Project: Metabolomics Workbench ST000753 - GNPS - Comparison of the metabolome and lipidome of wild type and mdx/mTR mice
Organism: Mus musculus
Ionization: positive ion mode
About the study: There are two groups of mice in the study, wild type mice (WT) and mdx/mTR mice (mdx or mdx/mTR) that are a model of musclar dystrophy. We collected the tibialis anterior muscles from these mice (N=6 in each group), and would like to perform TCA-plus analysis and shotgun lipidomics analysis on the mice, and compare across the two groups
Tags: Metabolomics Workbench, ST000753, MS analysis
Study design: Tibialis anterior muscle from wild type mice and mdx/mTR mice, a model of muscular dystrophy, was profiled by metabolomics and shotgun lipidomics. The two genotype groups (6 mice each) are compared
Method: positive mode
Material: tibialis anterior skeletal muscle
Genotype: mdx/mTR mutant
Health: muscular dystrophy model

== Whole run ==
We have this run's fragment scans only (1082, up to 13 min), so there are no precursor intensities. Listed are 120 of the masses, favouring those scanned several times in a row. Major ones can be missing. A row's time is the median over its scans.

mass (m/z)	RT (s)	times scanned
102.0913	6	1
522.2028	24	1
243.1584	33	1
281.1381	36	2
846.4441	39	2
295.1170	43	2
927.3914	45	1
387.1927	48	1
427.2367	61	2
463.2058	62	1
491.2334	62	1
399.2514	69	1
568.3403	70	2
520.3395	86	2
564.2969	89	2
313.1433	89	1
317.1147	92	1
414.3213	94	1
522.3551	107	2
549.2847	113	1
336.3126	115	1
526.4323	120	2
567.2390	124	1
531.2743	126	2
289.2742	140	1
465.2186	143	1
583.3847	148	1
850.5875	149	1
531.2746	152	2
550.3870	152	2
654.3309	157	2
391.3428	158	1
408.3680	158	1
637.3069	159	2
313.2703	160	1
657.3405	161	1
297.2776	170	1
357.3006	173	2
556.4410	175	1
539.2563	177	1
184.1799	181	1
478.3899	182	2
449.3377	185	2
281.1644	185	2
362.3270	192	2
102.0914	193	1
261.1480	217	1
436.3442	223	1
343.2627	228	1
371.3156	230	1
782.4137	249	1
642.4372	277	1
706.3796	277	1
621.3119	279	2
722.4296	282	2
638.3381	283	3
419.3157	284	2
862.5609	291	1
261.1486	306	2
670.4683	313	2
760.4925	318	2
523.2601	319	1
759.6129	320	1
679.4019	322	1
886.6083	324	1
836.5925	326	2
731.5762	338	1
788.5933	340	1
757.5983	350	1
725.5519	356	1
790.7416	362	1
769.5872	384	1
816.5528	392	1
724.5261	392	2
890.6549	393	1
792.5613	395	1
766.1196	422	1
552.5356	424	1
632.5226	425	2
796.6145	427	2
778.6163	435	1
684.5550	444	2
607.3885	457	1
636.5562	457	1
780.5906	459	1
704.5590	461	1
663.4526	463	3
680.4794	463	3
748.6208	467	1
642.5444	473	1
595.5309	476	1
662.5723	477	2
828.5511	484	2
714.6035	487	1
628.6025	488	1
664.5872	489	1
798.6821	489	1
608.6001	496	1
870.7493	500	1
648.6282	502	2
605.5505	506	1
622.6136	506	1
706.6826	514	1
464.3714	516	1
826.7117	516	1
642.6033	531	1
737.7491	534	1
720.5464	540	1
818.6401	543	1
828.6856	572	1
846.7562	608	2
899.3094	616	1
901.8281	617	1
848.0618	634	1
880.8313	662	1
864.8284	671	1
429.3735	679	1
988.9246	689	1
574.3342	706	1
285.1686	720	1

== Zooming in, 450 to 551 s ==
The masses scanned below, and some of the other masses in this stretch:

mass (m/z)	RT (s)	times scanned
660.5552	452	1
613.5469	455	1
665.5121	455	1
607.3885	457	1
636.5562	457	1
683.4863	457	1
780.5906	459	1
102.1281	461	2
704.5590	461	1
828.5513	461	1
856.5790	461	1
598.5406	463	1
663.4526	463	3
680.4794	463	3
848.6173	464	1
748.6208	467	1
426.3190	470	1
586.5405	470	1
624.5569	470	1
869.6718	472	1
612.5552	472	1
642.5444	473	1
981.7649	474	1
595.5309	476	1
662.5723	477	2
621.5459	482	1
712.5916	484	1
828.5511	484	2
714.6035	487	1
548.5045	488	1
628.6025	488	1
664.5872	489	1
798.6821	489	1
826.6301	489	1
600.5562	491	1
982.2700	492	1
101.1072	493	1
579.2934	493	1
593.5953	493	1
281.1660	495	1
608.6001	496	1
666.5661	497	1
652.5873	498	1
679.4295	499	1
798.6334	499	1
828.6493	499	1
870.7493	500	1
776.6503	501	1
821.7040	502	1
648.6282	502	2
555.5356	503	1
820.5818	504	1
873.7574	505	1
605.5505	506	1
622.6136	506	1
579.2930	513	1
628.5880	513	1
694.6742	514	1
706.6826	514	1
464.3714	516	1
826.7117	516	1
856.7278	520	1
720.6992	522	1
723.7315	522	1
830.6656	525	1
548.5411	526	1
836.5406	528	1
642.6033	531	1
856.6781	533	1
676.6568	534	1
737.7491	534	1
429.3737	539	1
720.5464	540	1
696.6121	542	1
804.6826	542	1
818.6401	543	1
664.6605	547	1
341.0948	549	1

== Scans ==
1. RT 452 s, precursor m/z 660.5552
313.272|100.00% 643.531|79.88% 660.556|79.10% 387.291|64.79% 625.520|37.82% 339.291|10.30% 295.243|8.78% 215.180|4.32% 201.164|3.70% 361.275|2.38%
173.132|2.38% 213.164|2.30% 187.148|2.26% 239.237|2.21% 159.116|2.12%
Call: [M+NH4]+ of DG 16:0_22:5, C41H70O5 (rule-based lipid annotation).
Peak formulas, by exact mass: 660.556: C41H74NO5+ (precursor); 643.531: C41H71O5+ (NH3 lost); 625.520: C41H69O4+ (H2O + NH3 lost); 387.291: C25H39O3+; 339.291: C21H39O3+; 313.272: C19H37O3+; 295.243: C22H31+; 215.180: C16H23+

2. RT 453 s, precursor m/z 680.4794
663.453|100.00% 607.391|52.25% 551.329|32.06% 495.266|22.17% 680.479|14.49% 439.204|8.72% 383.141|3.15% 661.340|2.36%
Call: Tentatively Tris(2,4-di-tert-butylphenyl)phosphate, CC(C)(C)c1ccc(OP(=O)(Oc2ccc(C(C)(C)C)cc2C(C)(C)C)Oc2ccc(C(C)(C)C)cc2C(C)(C)C)c(C(C)(C)C)c1 (C42H63O4P, [M+NH4]+). Likely class: Organic phosphoric acids and derivatives.
Peak formulas, by exact mass: 680.479: C42H67NO4P+ (precursor); 663.453: C42H64O4P+ (NH3 lost); 607.391: C38H56O4P+ (C4H11N lost); 551.329: C34H48O4P+; 495.266: C30H40O4P+; 439.204: C26H32O4P+
Possible structures for C42H63O4P [M+NH4]+ (probability): 55% Tris(2,4-di-tert-butylphenyl)phosphate, CC(C)(C)c1ccc(OP(=O)(Oc2ccc(C(C)(C)C)cc2C(C)(C)C)Oc2ccc(C(C)(C)C)cc2C(C)(C)C)c(C(C)(C)C)c1; 4% tris(3,5-ditert-butylphenyl) phosphate, CC(C)(C)c1cc(OP(=O)(Oc2cc(C(C)(C)C)cc(C(C)(C)C)c2)Oc2cc(C(C)(C)C)cc(C(C)(C)C)c2)cc(C(C)(C)C)c1; 41% other

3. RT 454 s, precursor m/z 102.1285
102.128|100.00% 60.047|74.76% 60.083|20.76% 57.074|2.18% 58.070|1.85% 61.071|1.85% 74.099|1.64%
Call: Tentative composition C6H16N+.

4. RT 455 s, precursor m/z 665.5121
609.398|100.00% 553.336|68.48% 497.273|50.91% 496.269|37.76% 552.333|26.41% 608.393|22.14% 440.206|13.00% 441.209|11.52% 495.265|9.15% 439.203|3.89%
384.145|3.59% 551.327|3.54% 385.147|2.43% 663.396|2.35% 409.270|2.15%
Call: Appears at about the same time as scan 1, and the two masses fit one molecule, C41H70O5, as [M+NH4]+ there and [M+Na]+ here. The ion is then C41H70NaO5+.

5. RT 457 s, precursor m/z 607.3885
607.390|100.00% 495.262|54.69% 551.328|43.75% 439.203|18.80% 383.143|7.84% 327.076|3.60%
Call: C38H56O4P+; most likely C38H55O4P as [M+H]+. No structure assigned. Likely class: Organic phosphoric acids and derivatives.
Peak formulas, by exact mass: 607.390: C38H56O4P+ (precursor); 551.328: C34H48O4P+ (C4H8 lost); 439.203: C26H32O4P+; 383.143: C22H24O4P+
Possible structures for C38H55O4P [M+H]+ (probability): 16% CC(C)(C)c1ccc(OP(=O)(Oc2ccc(C(C)(C)C)cc2C(C)(C)C)Oc2ccc(C(C)(C)C)cc2C(C)(C)C)cc1 (in silico); 4% (2-tert-butylphenyl) bis(2,4-ditert-butylphenyl) phosphate, CC(C)(C)c1ccc(OP(=O)(Oc2ccccc2C(C)(C)C)Oc2ccc(C(C)(C)C)cc2C(C)(C)C)c(C(C)(C)C)c1; 80% other

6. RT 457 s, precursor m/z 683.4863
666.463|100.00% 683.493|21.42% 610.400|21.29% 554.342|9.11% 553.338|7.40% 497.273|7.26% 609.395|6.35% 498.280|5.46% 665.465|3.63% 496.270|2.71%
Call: Formula: undetermined. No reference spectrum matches.

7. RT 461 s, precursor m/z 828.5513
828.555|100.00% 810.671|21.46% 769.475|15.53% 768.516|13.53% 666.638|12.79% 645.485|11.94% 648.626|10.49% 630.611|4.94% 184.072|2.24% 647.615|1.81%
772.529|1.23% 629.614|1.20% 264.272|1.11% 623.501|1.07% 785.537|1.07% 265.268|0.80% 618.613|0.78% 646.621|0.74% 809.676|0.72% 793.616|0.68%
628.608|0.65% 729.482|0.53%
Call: The ion is C46H80NNaO8P+.

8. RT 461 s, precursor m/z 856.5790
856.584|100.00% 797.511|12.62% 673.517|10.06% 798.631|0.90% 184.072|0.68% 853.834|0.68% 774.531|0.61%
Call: C48H84NNaO8P+; most likely C48H84NO8P as [M+Na]+. No structure assigned. Likely class: Glycerophospholipids.
Peak formulas, by exact mass: 856.584: C48H84NNaO8P+ (precursor); 797.511: C45H75NaO8P+ (C3H9N lost)

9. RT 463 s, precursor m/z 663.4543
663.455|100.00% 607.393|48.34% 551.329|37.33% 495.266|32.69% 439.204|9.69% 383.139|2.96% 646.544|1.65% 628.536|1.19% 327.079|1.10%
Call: Comes out with scan 2, and together they fit one molecule, C42H63O4P, as [M+NH4]+ there and [M+H]+ here. Level 2: Tris(2,4-di-tert-butylphenyl)phosphate | C42H63O4P | [M+H]+ | CC(C)(C)c1cc(C(C)(C)C)ccc1OP(=O)(Oc1ccc(C(C)(C)C)cc1C(C)(C)C)Oc1ccc(C(C)(C)C)cc1C(C)(C)C. Class: Organic phosphoric acids and derivatives.
Peak formulas, by exact mass: 663.455: C42H64O4P+ (precursor); 607.393: C38H56O4P+ (C4H8 lost); 551.329: C34H48O4P+; 495.266: C30H40O4P+; 439.204: C26H32O4P+; 383.139: C22H24O4P+

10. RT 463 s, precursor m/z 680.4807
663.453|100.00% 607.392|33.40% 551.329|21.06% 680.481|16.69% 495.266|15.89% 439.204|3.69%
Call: Elutes with scan 9, and the two masses fit one molecule, C42H63O4P, as [M+H]+ there and [M+NH4]+ here. Tentatively Tris(2,4-di-tert-butylphenyl)phosphate, CC(C)(C)c1ccc(OP(=O)(Oc2ccc(C(C)(C)C)cc2C(C)(C)C)Oc2ccc(C(C)(C)C)cc2C(C)(C)C)c(C(C)(C)C)c1 (C42H63O4P, [M+NH4]+). Likely class: Organic phosphoric acids and derivatives.
Peak formulas, by exact mass: 680.481: C42H67NO4P+ (precursor); 663.453: C42H64O4P+ (NH3 lost); 607.392: C38H56O4P+ (C4H11N lost); 551.329: C34H48O4P+; 495.266: C30H40O4P+
Possible structures for C42H63O4P [M+NH4]+ (probability): 55% Tris(2,4-di-tert-butylphenyl)phosphate, CC(C)(C)c1ccc(OP(=O)(Oc2ccc(C(C)(C)C)cc2C(C)(C)C)Oc2ccc(C(C)(C)C)cc2C(C)(C)C)c(C(C)(C)C)c1; 4% tris(3,5-ditert-butylphenyl) phosphate, CC(C)(C)c1cc(OP(=O)(Oc2cc(C(C)(C)C)cc(C(C)(C)C)c2)Oc2cc(C(C)(C)C)cc(C(C)(C)C)c2)cc(C(C)(C)C)c1; 41% other

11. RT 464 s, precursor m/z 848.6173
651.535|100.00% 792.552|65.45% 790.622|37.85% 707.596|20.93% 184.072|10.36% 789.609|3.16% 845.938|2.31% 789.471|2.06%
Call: Tentative composition C49H87NO8P+.
Peak formulas, by exact mass: 792.552: C45H79NO8P+ (C4H8 lost); 184.072: C5H15NO4P+

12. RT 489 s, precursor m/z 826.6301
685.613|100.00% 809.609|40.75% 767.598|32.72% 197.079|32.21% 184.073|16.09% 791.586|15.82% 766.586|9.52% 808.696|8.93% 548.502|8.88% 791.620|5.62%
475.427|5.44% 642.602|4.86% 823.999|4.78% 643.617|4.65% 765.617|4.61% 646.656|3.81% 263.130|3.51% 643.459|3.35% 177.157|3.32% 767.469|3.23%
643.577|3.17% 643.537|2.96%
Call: Tentative composition C47H89NO8P+.
Peak formulas, by exact mass: 809.609: C47H86O8P+ (NH3 lost); 767.598: C45H84O7P+ (C2H5NO lost); 765.617: C46H86O6P+ (CH3NO2 lost); 685.613: C45H81O4+; 643.617: C40H84O3P+; 642.602: C39H80NO5+; 548.502: C35H66NO3+; 475.427: C28H60O3P+; 184.073: C5H15NO4P+

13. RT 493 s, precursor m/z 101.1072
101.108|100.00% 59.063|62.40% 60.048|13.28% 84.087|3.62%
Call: C5H13N2+; most likely C5H12N2 as [M+H]+. No structure assigned.

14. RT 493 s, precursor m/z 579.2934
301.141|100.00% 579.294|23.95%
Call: Tentative composition C32H44NaO8+. A better scan would help confirm this.
Peak formulas, by exact mass: 579.294: C32H44NaO8+ (precursor); 301.141: C16H22NaO4+

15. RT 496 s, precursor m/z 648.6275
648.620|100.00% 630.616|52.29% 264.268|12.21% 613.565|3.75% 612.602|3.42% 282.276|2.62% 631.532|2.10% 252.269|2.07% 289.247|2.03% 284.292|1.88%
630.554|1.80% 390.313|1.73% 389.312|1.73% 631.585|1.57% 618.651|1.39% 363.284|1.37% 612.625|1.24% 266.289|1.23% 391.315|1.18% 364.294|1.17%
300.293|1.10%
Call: Neutral losses: H2O to 630.616. Tentative formulas, best first: C42H82NO3+ 0.93. The first would be C42H81NO3 as [M+H]+. Under C42H82NO3+: assigned product ions: 630.616 C42H80NO2+, 264.268 C18H34N+. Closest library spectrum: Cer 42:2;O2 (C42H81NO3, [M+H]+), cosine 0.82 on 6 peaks; too weak to name it.

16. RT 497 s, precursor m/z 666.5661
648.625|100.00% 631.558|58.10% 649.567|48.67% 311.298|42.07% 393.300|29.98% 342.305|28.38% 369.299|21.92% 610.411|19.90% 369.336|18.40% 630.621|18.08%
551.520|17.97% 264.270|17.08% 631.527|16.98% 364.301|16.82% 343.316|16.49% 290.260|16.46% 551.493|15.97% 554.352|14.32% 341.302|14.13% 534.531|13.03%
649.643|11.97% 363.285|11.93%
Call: Tentative composition C40H76NO6+.

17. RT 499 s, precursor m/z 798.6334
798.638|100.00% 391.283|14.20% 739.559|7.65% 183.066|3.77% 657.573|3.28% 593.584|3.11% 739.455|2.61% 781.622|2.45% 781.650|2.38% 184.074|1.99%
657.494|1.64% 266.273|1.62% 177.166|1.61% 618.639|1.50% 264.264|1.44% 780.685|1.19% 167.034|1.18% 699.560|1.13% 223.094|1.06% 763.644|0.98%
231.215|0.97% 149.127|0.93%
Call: Likely the lipid PC O-36:0 (C44H90NO7P, [M+Na]+). Another ion of the same compound would help confirm this.
Peak formulas, by exact mass: 798.638: C44H90NNaO7P+ (precursor); 739.559: C41H81NaO7P+ (C3H9N lost); 183.066: C9H11O4+; 167.034: C8H7O4+

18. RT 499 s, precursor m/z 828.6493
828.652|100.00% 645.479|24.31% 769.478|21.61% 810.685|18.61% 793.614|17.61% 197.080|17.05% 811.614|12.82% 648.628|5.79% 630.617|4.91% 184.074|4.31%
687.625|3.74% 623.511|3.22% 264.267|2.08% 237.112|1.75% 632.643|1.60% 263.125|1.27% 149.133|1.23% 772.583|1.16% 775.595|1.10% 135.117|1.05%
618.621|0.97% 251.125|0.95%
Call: Neutral losses: H2O + NH3 to 793.614. By mass alone: 149.133 C11H17+. Formula: undetermined. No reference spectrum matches.

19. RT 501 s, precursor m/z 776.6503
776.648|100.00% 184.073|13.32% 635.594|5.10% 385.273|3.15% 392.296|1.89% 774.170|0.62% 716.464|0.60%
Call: Appears at about the same time as scan 17, and the two masses fit one molecule, C44H90NO7P, as [M+Na]+ there and [M+H]+ here. ether phosphatidylcholine; PC O-36:0; C44H90NO7P; [M+H]+.
Peak formulas, by exact mass: 776.648: C44H91NO7P+ (precursor); 635.594: C41H79O4+; 184.073: C5H15NO4P+

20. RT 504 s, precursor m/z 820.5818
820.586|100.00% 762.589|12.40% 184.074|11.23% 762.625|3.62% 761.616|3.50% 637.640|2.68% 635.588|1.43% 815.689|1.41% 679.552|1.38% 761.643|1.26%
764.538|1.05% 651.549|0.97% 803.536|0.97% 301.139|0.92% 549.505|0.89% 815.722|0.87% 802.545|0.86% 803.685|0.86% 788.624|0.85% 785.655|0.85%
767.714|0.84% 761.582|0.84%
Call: Tentative composition C47H83NO8P+.

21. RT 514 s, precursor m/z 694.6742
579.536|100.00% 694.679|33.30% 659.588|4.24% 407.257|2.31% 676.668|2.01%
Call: Reads as inorganic or metal-containing ion.

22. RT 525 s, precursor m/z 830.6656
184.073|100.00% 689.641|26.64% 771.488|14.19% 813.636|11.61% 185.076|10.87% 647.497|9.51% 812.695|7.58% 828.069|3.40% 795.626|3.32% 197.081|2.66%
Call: The ion is C47H93NO8P+. Likely class: Glycerophospholipids.
Peak formulas, by exact mass: 813.636: C47H90O8P+ (NH3 lost); 689.641: C45H85O4+; 184.073: C5H15NO4P+

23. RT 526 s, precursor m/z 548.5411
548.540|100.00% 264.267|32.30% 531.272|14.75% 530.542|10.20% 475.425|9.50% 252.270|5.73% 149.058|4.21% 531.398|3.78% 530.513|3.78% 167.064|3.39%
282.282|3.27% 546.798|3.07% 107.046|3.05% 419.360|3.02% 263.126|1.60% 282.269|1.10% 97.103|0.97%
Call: The fragments point to ceramide: Cer 18:1;O2/18:0, C36H71NO3, [M+H-H2O]+.
Peak formulas, by exact mass: 548.540: C36H70NO2+ (precursor); 252.270: C17H34N+

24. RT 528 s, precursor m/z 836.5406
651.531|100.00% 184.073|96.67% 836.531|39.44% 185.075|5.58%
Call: Tentative composition C46H79NO10P+.

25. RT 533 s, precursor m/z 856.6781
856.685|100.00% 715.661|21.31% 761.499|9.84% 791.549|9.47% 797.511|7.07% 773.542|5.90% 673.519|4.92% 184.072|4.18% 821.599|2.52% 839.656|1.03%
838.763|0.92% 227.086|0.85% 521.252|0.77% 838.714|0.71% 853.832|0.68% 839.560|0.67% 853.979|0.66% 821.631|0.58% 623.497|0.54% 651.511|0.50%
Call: The ion is C49H95NO8P+.

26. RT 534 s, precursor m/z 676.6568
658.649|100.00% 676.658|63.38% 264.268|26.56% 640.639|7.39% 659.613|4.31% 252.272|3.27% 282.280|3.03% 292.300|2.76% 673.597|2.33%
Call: Tentatively the lipid Cer 44:2;O2 (C44H85NO3, [M+H]+).
Peak formulas, by exact mass: 676.658: C44H86NO3+ (precursor); 658.649: C44H84NO2+ (H2O lost); 640.639: C44H82NO+ (2 H2O lost); 264.268: C18H34N+

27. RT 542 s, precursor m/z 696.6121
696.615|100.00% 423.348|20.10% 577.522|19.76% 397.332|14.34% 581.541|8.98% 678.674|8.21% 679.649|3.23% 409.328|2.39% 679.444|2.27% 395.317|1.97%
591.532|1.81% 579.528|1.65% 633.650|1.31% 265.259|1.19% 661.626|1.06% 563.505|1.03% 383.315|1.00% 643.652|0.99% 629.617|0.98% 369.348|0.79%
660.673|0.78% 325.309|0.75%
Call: Tentative composition C42H82NO6+. Likely class: Glycerolipids.
Peak formulas, by exact mass: 696.615: C42H82NO6+ (precursor); 563.505: C36H67O4+; 423.348: C26H47O4+; 397.332: C24H45O4+; 395.317: C24H43O4+; 383.315: C23H43O4+

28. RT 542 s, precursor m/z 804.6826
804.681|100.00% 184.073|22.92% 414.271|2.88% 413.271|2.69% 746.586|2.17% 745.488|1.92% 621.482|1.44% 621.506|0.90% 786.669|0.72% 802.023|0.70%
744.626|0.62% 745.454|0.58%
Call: [M+H]+ of PC O-38:0, C46H94NO7P (rule-based lipid annotation). Sum composition; the individual chains are not resolved.
Peak formulas, by exact mass: 804.681: C46H95NO7P+ (precursor); 184.073: C5H15NO4P+

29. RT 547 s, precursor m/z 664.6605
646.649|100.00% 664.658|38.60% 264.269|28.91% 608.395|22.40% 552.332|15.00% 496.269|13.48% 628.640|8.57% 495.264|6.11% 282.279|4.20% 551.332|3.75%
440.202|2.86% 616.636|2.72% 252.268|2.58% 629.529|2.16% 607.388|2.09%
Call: C43H86NO3+; most likely C43H85NO3 as [M+H]+. No structure assigned. Likely class: Sphingolipids.
Peak formulas, by exact mass: 664.658: C43H86NO3+ (precursor); 646.649: C43H84NO2+ (H2O lost); 628.640: C43H82NO+ (2 H2O lost); 282.279: C18H36NO+; 264.269: C18H34N+

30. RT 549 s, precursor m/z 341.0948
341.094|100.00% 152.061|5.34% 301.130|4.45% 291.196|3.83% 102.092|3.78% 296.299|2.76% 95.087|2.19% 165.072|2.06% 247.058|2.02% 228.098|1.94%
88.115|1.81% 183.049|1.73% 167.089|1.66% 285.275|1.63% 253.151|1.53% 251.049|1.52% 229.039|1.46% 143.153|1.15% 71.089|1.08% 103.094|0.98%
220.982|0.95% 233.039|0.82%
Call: By mass alone: 102.092 C5H12NO+. Formula: undetermined. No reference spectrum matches.

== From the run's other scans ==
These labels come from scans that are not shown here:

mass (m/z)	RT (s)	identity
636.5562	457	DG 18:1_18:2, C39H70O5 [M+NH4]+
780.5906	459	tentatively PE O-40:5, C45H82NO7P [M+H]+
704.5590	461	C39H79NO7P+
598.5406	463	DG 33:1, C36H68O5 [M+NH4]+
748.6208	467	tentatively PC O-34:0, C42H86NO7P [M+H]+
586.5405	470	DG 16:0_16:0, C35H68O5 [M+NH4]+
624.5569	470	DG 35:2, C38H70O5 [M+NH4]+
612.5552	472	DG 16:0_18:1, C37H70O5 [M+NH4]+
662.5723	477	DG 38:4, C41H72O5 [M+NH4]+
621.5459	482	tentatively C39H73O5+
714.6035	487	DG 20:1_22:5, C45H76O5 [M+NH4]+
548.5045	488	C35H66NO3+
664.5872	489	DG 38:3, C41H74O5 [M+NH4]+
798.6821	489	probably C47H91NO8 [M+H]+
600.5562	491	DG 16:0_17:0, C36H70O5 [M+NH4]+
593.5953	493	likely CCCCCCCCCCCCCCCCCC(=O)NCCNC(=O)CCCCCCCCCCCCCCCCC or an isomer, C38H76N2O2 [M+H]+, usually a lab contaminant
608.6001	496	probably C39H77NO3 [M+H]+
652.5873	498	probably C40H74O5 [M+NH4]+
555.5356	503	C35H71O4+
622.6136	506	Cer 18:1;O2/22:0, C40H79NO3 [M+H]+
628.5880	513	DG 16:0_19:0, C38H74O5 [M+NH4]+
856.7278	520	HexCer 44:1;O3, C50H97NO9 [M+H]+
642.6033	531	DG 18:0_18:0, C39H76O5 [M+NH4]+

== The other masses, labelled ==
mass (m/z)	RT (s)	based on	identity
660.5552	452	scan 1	DG 16:0_22:5, C41H70O5 [M+NH4]+
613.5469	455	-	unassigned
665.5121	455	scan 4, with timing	probably [M+Na]+ of the molecule that gives 660.5552 (DG 16:0_22:5)
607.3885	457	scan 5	probably C38H55O4P [M+H]+
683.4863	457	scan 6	unassigned
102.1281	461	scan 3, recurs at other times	tentatively C6H16N+ (perhaps background, or a peak's tail)
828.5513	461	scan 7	probably C46H80NNaO8P+
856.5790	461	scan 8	probably C48H84NO8P [M+Na]+
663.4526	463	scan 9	putatively Tris(2,4-di-tert-butylphenyl)phosphate, C42H63O4P [M+H]+, usually a lab contaminant
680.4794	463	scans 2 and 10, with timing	probably [M+NH4]+ of the molecule that gives 663.4526 (putatively Tris(2,4-di-tert-butylphenyl)phosphate), usually a lab contaminant
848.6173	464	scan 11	tentatively C49H87NO8P+
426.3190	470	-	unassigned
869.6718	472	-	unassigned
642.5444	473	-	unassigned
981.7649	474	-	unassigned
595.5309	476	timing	probably [M+H]+ of the molecule that gives 612.5552 (DG 16:0_18:1)
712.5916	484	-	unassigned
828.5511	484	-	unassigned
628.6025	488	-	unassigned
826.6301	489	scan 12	tentatively C47H89NO8P+
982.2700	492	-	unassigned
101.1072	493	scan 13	probably C5H12N2 [M+H]+
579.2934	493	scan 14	tentatively C32H44NaO8+
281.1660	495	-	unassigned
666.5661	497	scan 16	tentatively C40H76NO6+
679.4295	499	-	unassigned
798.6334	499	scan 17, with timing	probably [M+Na]+ of the molecule that gives 776.6503 (PC O-36:0)
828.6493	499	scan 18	unassigned
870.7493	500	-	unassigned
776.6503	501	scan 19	PC O-36:0, C44H90NO7P [M+H]+
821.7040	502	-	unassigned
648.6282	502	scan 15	unassigned
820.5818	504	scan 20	tentatively C47H83NO8P+
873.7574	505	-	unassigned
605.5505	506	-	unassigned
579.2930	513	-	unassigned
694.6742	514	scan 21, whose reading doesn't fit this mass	unassigned
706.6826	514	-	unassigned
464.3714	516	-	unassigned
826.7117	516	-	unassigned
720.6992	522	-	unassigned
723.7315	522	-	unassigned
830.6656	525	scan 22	C47H93NO8P+
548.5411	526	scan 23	Cer 18:1;O2/18:0, C36H71NO3 [M+H-H2O]+
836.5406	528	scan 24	tentatively C46H79NO10P+
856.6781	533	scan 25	probably C49H95NO8P+
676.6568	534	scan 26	tentatively Cer 44:2;O2, C44H85NO3 [M+H]+
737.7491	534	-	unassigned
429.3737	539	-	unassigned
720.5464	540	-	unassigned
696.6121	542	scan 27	tentatively C42H82NO6+
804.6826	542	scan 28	PC O-38:0, C46H94NO7P [M+H]+
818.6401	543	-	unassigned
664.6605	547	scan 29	probably C43H85NO3 [M+H]+
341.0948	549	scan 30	unassigned

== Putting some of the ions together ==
- At 452 s, 2 masses probably come from one molecule, DG 16:0_22:5 (C41H70O5): 660.5552 [M+NH4]+ and 665.5121 [M+Na]+.
- At 463 s, 2 masses probably come from one molecule, putatively Tris(2,4-di-tert-butylphenyl)phosphate (C42H63O4P), usually a lab contaminant: 663.4526 [M+H]+ and 680.4794 [M+NH4]+.
- At 472 s, 2 masses probably come from one molecule, DG 16:0_18:1 (C37H70O5): 612.5552 [M+NH4]+ and 595.5309 [M+H]+.
- At 501 s, 2 masses probably come from one molecule, PC O-36:0 (C44H90NO7P): 776.6503 [M+H]+ and 798.6334 [M+Na]+.